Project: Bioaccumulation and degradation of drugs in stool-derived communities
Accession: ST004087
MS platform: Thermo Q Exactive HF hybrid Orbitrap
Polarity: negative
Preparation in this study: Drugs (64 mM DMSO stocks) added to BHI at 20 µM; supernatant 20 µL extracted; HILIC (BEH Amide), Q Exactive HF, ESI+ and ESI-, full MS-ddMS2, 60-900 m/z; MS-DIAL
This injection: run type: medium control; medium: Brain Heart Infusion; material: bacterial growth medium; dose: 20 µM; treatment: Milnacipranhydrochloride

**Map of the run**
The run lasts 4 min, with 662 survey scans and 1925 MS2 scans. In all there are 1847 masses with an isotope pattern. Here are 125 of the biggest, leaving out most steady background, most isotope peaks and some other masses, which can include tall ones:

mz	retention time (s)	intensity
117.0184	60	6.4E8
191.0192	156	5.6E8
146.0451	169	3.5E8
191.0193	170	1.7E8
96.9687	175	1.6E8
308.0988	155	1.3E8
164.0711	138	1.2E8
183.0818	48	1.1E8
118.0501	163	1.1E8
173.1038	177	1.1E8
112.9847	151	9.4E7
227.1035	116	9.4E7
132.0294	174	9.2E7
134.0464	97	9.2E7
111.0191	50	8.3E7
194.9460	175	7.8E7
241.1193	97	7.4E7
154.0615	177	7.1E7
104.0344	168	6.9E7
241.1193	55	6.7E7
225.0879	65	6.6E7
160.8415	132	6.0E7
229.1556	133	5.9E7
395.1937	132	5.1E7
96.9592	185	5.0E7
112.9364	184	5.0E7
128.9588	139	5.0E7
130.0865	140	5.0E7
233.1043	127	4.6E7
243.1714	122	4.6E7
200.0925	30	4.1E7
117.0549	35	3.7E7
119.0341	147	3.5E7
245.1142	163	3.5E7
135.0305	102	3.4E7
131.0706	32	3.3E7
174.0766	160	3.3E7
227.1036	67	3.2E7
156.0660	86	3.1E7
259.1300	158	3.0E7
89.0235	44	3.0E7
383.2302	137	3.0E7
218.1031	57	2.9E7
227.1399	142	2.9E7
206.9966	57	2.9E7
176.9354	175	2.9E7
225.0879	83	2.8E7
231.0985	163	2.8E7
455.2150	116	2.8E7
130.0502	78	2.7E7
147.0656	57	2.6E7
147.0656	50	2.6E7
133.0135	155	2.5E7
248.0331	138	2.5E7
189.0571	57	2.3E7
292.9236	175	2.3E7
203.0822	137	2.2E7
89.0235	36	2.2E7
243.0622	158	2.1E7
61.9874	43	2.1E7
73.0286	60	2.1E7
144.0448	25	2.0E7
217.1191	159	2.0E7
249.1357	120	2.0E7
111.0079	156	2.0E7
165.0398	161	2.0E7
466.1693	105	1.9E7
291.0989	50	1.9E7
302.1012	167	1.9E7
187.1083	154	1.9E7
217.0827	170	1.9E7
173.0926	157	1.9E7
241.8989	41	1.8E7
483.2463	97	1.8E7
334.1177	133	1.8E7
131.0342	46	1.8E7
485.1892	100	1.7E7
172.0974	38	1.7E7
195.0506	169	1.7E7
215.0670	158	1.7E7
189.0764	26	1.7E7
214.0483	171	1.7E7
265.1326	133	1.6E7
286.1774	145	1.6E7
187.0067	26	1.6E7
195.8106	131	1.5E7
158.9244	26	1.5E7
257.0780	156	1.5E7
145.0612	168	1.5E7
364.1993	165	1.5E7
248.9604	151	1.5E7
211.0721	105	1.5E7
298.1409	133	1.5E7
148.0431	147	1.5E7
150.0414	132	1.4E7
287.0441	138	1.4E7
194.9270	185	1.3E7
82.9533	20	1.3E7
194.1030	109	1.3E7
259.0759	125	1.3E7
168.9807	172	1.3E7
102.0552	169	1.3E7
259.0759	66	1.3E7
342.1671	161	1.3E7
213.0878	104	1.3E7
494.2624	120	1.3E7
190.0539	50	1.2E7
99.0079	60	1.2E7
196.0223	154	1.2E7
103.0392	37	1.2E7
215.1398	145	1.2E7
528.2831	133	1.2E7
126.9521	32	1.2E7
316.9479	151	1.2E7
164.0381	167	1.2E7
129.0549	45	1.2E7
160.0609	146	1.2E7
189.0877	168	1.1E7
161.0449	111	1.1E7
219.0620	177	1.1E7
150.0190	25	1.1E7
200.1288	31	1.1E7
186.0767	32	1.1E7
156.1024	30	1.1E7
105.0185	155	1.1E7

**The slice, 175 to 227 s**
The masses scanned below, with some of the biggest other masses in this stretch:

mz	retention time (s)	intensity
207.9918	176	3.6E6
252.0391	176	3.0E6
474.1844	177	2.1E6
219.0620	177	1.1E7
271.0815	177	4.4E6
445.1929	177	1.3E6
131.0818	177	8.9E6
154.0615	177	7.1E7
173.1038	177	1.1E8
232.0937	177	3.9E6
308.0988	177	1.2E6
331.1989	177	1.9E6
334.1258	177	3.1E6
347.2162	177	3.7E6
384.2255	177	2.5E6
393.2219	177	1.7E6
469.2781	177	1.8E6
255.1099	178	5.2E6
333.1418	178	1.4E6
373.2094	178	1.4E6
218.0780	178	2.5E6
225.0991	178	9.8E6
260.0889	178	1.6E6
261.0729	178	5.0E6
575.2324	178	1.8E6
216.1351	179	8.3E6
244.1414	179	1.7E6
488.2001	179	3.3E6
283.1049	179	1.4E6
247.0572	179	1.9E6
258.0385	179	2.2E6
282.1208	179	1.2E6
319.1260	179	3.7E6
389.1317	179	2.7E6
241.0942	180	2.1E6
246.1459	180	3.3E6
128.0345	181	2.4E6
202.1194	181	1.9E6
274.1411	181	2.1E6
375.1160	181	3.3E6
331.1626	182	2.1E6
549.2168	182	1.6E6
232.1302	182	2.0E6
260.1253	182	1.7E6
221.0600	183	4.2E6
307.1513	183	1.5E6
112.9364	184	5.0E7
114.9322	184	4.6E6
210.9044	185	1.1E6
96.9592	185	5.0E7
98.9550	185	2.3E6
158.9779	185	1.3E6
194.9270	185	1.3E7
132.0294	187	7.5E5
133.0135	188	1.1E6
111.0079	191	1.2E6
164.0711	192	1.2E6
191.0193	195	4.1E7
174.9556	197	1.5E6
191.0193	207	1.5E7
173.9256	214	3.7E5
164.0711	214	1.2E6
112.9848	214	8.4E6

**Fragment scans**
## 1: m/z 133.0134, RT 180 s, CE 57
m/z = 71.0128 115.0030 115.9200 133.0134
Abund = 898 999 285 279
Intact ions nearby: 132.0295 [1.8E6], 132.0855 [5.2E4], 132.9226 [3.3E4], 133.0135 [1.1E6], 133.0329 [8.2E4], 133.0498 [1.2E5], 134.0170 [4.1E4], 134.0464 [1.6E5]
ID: Composition C4H5O5-; not identified further. (p = 0.92).
Annotated peaks:
  m/z 71.0128 C3H3O2- (loss of CH2O3)
  m/z 115.0030 C4H3O4- (loss of H2O)
  m/z 133.0134 C4H5O5- precursor

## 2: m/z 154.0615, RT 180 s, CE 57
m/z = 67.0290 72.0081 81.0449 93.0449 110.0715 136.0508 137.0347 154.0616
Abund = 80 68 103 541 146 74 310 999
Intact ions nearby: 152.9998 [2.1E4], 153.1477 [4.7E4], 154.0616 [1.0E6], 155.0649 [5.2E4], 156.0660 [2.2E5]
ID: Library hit: histidine; C6H9N3O2; [M-H]-; NC(Cc1cnc[nH]1)C(=O)O.
Annotated peaks:
  m/z 67.0290 C3H3N2- (loss of C3H5NO2)
  m/z 72.0081 C2H2NO2- (loss of C4H6N2)
  m/z 81.0449 C4H5N2- (loss of C2H3NO2)
  m/z 93.0449 C5H5N2- (loss of CH3NO2)
  m/z 110.0715 C5H8N3- (loss of CO2)
  m/z 136.0508 C6H6N3O- (loss of H2O)
  m/z 137.0347 C6H5N2O2- (loss of NH3)
  m/z 154.0616 C6H8N3O2- precursor

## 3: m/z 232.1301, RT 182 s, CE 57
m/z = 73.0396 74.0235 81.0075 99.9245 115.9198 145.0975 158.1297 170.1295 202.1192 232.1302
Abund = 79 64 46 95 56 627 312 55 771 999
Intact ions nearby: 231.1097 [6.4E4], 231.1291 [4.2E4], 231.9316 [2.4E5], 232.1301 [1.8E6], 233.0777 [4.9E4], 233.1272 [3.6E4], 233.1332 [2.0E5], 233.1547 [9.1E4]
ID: [M-H]- of C9H19N3O4; a weak lead is Seryl-lysine, NCCCCC(NC(=O)C(N)CO)C(=O)O or something close to it. (p = 0.69).
Annotated peaks:
  m/z 73.0396 C2H5N2O-
  m/z 74.0235 C2H4NO2-
  m/z 81.0075 C3HN2O-
  m/z 145.0975 C6H13N2O2- (loss of C3H5NO2)
  m/z 158.1297 C7H16N3O- (loss of C2H2O3)
  m/z 170.1295 C8H16N3O- (loss of CH2O3)
  m/z 202.1192 C8H16N3O3- (loss of CH2O)
  m/z 232.1302 C9H18N3O4- precursor

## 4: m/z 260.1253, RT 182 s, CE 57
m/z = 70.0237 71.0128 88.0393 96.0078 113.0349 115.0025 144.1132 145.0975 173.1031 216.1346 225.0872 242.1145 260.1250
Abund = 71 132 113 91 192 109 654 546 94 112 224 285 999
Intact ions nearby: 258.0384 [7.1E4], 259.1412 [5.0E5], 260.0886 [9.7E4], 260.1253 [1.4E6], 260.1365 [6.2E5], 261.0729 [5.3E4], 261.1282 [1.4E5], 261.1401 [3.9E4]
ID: C10H18N3O5-; most likely C10H19N3O5 as [M-H]-. No structure assigned. (p = 0.97).
Annotated peaks:
  m/z 71.0128 C3H3O2-
  m/z 88.0393 C3H6NO2-
  m/z 96.0078 C4H2NO2-
  m/z 113.0349 C4H5N2O2-
  m/z 115.0025 C4H3O4-
  m/z 144.1132 C6H14N3O-
  m/z 145.0975 C6H13N2O2-
  m/z 216.1346 C9H18N3O3- (loss of CO2)
  m/z 225.0872 C10H13N2O4- (loss of H2O + NH3)
  m/z 242.1145 C10H16N3O4- (loss of H2O)
  m/z 260.1250 C10H18N3O5- precursor

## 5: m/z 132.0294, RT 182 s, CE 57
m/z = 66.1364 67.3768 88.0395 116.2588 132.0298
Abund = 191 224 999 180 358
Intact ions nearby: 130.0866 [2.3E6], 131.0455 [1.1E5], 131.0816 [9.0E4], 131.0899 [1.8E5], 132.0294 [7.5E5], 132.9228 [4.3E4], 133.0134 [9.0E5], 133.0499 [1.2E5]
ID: [M-H]- of C4H7NO4; best candidate, uncertain: Aspartic acid, NC(CC(=O)O)C(=O)O. This scan alone may not settle the call. (p = 0.59).
Annotated peaks:
  m/z 88.0395 C3H6NO2- (loss of CO2)
  m/z 132.0298 C4H6NO4- precursor
Structure candidates for C4H7NO4 [M-H]-, most likely first:
  Aspartic acid, NC(CC(=O)O)C(=O)O, p=0.59
  none of these, p=0.41

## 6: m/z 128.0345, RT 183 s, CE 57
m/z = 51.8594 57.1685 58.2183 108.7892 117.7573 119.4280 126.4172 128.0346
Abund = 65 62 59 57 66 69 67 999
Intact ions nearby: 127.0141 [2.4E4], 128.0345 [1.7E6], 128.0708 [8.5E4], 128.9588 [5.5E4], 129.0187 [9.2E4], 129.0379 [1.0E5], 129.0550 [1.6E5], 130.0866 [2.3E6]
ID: Ion formula probably C5H6NO3-. This scan alone may not settle the call.

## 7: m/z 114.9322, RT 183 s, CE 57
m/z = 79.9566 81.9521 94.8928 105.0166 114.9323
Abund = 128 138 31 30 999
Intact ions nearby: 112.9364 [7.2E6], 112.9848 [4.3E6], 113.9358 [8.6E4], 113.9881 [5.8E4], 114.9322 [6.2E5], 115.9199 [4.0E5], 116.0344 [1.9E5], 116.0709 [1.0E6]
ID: Likely inorganic or metal-containing ion. (p = 0.65)

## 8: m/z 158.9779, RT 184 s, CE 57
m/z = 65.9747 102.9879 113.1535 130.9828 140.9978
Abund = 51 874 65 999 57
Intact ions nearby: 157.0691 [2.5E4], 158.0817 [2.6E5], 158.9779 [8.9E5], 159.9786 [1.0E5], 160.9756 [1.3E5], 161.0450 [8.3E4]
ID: Probably not a sample metabolite as such: magnesium adduct ion, MgC3H3O6-. This scan alone may not settle the call. (p = 0.84)

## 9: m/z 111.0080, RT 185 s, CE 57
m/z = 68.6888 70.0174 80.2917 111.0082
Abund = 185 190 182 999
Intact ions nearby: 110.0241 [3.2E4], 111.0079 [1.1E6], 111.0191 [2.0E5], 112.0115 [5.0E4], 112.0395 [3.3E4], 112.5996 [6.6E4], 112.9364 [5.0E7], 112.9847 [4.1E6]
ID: Ion formula probably C5H3O3-. This scan alone may not settle the call.

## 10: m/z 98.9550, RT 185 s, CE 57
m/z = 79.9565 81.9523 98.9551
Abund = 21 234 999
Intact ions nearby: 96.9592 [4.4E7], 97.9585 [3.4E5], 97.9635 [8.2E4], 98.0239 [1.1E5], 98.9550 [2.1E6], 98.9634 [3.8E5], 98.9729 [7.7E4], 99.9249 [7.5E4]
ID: Likely inorganic or metal-containing ion. This scan alone may not settle the call. (p = 0.78)

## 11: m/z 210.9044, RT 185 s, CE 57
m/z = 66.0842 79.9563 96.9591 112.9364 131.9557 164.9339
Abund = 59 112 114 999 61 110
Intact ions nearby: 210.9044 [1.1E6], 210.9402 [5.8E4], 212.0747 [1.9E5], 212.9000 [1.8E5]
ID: Likely inorganic or metal-containing ion. (p = 0.80)

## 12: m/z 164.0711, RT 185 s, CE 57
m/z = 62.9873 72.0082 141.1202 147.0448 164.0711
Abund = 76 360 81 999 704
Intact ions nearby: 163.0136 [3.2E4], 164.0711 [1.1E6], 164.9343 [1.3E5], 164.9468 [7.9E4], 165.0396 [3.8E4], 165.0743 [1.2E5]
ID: C9H10NO2-; most likely C9H11NO2 as [M-H]-. No structure assigned. (p = 0.98).
Annotated peaks:
  m/z 72.0082 C2H2NO2- (loss of C7H8)
  m/z 147.0448 C9H7O2- (loss of NH3)
  m/z 164.0711 C9H10NO2- precursor
Structure candidates for C9H11NO2 [M-H]-, most likely first:
  Phenylalanine, NC(Cc1ccccc1)C(=O)O, p=0.40
  none of these, p=0.60

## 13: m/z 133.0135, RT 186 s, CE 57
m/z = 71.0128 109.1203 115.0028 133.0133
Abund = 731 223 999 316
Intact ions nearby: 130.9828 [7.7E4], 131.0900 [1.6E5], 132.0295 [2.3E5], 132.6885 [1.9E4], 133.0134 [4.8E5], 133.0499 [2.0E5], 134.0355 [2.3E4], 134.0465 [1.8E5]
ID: Composition C4H5O5-; not identified further. (p = 0.97).
Annotated peaks:
  m/z 71.0128 C3H3O2- (loss of CH2O3)
  m/z 115.0028 C4H3O4- (loss of H2O)
  m/z 133.0133 C4H5O5- precursor

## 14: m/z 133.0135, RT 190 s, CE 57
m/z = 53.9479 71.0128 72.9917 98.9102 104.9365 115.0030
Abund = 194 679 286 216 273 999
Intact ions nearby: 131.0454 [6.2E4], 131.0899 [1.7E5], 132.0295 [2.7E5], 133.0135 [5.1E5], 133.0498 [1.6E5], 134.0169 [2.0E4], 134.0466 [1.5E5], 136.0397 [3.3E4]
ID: Composition C4H5O5-; not identified further. (p = 1.00).
Annotated peaks:
  m/z 71.0128 C3H3O2- (loss of CH2O3)
  m/z 72.9917 C2HO3- (loss of C2H4O2)
  m/z 115.0030 C4H3O4- (loss of H2O)

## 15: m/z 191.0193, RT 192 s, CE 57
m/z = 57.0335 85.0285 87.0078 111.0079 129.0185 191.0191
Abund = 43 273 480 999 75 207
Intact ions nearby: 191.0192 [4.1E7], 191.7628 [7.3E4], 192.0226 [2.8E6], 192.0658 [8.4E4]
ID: [M-H]-, C6H8O7, O=C(O)CC(O)(CC(=O)O)C(=O)O, Citric acid [level 2].
Annotated peaks:
  m/z 57.0335 C3H5O-
  m/z 85.0285 C4H5O2-
  m/z 87.0078 C3H3O3-
  m/z 111.0079 C5H3O3- (loss of CH4O4)
  m/z 129.0185 C5H5O4- (loss of CH2O3)
  m/z 191.0191 C6H7O7- precursor

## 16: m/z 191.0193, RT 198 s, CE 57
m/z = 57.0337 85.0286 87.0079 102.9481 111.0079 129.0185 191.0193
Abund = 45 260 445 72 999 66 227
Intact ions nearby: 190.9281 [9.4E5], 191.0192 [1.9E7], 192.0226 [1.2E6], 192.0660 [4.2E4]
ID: Putatively Citric acid (C6H8O7, [M-H]-): O=C(O)CC(O)(CC(=O)O)C(=O)O Regioisomers cannot be ruled out by MS2.
Annotated peaks:
  m/z 57.0337 C3H5O-
  m/z 85.0286 C4H5O2-
  m/z 87.0079 C3H3O3-
  m/z 111.0079 C5H3O3- (loss of CH4O4)
  m/z 129.0185 C5H5O4- (loss of CH2O3)
  m/z 191.0193 C6H7O7- precursor

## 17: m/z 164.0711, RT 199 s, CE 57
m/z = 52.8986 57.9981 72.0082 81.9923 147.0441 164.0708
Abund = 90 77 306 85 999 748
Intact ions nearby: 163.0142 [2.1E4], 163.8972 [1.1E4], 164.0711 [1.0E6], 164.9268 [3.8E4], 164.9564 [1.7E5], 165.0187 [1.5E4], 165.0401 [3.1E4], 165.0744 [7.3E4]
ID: C9H10NO2-; most likely C9H11NO2 as [M-H]-. No structure assigned. (p = 0.87).
Annotated peaks:
  m/z 72.0082 C2H2NO2- (loss of C7H8)
  m/z 81.9923 C3NO2- (loss of C6H10)
  m/z 147.0441 C9H7O2- (loss of NH3)
  m/z 164.0708 C9H10NO2- precursor
Structure candidates for C9H11NO2 [M-H]-, most likely first:
  Phenylalanine, NC(Cc1ccccc1)C(=O)O, p=0.12
  none of these, p=0.88

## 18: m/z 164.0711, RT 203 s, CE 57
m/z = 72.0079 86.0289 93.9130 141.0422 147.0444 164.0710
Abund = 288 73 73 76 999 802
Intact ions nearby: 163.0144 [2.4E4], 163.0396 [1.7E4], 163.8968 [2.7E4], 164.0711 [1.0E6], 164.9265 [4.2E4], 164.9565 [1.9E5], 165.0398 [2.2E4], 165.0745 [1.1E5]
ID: C9H10NO2-; most likely C9H11NO2 as [M-H]-. No structure assigned. (p = 0.94).
Annotated peaks:
  m/z 72.0079 C2H2NO2- (loss of C7H8)
  m/z 147.0444 C9H7O2- (loss of NH3)
  m/z 164.0710 C9H10NO2- precursor
Structure candidates for C9H11NO2 [M-H]-, most likely first:
  Phenylalanine, NC(Cc1ccccc1)C(=O)O, p=0.10
  none of these, p=0.90

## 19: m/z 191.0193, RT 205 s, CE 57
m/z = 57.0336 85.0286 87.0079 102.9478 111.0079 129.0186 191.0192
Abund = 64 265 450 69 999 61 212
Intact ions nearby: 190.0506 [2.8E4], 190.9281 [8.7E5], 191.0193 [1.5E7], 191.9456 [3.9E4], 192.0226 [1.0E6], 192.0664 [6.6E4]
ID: [M-H]- of Citric acid (C6H8O7); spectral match. C(C(=O)O)C(O)(CC(=O)O)C(=O)O.
Annotated peaks:
  m/z 57.0336 C3H5O-
  m/z 85.0286 C4H5O2-
  m/z 87.0079 C3H3O3-
  m/z 111.0079 C5H3O3- (loss of CH4O4)
  m/z 129.0186 C5H5O4- (loss of CH2O3)
  m/z 191.0192 C6H7O7- precursor

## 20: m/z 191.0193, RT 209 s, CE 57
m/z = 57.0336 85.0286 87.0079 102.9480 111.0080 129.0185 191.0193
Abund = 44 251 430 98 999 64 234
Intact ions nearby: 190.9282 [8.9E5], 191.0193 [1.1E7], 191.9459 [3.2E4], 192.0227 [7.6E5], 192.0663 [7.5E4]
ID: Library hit: Citric acid; C6H8O7; [M-H]-; O=C(O)CC(O)(CC(=O)O)C(=O)O.
Annotated peaks:
  m/z 57.0336 C3H5O-
  m/z 85.0286 C4H5O2-
  m/z 87.0079 C3H3O3-
  m/z 111.0080 C5H3O3- (loss of CH4O4)
  m/z 129.0185 C5H5O4- (loss of CH2O3)
  m/z 191.0193 C6H7O7- precursor

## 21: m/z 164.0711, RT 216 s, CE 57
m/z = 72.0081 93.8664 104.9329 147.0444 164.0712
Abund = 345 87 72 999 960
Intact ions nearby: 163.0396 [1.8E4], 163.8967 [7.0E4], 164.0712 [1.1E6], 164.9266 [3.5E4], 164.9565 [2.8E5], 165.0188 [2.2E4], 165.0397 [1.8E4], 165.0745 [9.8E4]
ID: C9H10NO2-; most likely C9H11NO2 as [M-H]-. No structure assigned. (p = 0.97).
Annotated peaks:
  m/z 72.0081 C2H2NO2- (loss of C7H8)
  m/z 147.0444 C9H7O2- (loss of NH3)
  m/z 164.0712 C9H10NO2- precursor
Structure candidates for C9H11NO2 [M-H]-, most likely first:
  Phenylalanine, NC(Cc1ccccc1)C(=O)O, p=0.38
  none of these, p=0.62

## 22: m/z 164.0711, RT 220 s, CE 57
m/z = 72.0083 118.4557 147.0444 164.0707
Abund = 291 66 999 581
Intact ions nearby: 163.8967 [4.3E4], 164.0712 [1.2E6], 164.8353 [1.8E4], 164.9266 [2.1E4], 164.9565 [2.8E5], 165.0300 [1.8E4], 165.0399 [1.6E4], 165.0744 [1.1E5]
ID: C9H11NO2, seen as [M-H]-; assigned to Phenylalanine, NC(Cc1ccccc1)C(=O)O. (p = 0.97). Likely class: Carboxylic acids and derivatives.
Annotated peaks:
  m/z 72.0083 C2H2NO2- (loss of C7H8)
  m/z 147.0444 C9H7O2- (loss of NH3)
  m/z 164.0707 C9H10NO2- precursor
Structure candidates for C9H11NO2 [M-H]-, most likely first:
  Phenylalanine, NC(Cc1ccccc1)C(=O)O, p=0.97
  none of these, p=0.03

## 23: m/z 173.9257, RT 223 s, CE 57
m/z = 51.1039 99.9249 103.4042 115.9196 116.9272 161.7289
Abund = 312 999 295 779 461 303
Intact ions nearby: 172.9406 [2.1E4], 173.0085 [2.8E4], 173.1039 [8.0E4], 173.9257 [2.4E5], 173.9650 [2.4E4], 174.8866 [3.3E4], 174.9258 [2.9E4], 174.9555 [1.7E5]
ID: Likely metal adduct ion. (p = 0.86)

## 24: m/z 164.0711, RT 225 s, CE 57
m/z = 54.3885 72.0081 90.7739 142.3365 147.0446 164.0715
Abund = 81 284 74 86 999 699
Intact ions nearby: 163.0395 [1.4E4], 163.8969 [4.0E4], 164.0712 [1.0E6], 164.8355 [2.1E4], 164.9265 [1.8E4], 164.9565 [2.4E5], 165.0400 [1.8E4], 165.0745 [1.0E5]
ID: C9H11NO2, seen as [M-H]-; assigned to Phenylalanine, NC(Cc1ccccc1)C(=O)O. (p = 0.97).
Annotated peaks:
  m/z 72.0081 C2H2NO2- (loss of C7H8)
  m/z 147.0446 C9H7O2- (loss of NH3)
  m/z 164.0715 C9H10NO2- precursor
Structure candidates for C9H11NO2 [M-H]-, most likely first:
  Phenylalanine, NC(Cc1ccccc1)C(=O)O, p=0.97
  none of these, p=0.03

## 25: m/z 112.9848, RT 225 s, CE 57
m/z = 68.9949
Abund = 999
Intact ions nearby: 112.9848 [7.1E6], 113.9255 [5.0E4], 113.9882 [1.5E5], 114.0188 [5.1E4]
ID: [M-H]- of C2HF3O2, probably Trifluoroacetic acid, O=C(O)C(F)(F)F. This scan alone may not settle the call. (p = 0.77).
Annotated peaks:
  m/z 68.9949 CF3- (loss of CO2)
Structure candidates for C2HF3O2 [M-H]-, most likely first:
  Trifluoroacetic acid, O=C(O)C(F)(F)F, p=0.77
  none of these, p=0.23

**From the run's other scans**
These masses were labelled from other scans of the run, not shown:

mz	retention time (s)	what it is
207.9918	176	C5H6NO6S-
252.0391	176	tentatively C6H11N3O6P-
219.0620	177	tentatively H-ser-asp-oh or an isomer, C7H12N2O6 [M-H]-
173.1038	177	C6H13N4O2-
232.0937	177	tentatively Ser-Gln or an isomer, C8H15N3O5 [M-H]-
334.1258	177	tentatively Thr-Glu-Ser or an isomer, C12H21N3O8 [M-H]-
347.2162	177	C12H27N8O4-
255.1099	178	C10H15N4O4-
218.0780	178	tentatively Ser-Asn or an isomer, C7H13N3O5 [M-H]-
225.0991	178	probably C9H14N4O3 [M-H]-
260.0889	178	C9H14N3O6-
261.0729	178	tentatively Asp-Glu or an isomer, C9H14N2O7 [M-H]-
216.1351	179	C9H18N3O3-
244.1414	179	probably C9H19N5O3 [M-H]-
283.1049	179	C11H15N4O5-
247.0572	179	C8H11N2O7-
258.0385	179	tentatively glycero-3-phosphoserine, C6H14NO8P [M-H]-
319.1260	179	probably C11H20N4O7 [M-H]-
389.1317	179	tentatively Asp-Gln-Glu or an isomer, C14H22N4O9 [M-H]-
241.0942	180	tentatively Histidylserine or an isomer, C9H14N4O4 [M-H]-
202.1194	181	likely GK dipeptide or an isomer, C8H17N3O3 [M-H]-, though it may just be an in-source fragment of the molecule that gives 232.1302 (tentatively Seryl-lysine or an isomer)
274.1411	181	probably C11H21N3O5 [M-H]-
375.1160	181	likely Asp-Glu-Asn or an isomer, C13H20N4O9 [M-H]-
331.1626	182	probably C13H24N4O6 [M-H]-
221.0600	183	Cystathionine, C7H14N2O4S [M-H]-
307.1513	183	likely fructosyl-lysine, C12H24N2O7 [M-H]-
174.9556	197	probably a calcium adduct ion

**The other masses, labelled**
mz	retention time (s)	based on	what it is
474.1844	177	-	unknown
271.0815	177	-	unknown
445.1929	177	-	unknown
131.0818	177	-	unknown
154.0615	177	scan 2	putatively histidine, C6H9N3O2 [M-H]-
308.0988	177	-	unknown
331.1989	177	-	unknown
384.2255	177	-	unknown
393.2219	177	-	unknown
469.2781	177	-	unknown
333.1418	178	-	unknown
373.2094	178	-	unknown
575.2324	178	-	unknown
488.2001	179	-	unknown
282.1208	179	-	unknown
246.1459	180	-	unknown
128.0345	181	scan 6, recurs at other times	tentatively C5H6NO3- (perhaps background, or a peak's tail)
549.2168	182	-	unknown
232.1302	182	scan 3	tentatively Seryl-lysine or an isomer, C9H19N3O4 [M-H]-
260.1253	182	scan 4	probably C10H19N3O5 [M-H]-
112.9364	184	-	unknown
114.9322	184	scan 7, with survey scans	probably an isotope peak of 112.9364
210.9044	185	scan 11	probably an inorganic or metal-containing ion
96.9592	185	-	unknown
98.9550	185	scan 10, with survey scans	probably an isotope peak of 96.9592
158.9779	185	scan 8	probably a magnesium adduct ion
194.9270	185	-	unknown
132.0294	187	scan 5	tentatively Aspartic acid, C4H7NO4 [M-H]-
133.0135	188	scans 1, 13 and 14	C4H5O5-
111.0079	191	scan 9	tentatively C5H3O3-
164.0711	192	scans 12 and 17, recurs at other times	probably C9H11NO2 [M-H]- (perhaps background, or a peak's tail)
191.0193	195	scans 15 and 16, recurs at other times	putatively Citric acid, C6H8O7 [M-H]- (perhaps background, or a peak's tail)
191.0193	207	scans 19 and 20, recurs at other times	putatively Citric acid, C6H8O7 [M-H]- (perhaps background, or a peak's tail)
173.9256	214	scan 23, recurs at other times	probably a metal adduct ion (perhaps background, or a peak's tail)
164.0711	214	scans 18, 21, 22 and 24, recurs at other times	Phenylalanine, C9H11NO2 [M-H]- (perhaps background, or a peak's tail)
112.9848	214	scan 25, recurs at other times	likely Trifluoroacetic acid, C2HF3O2 [M-H]-, usually a lab contaminant (perhaps background, or a peak's tail)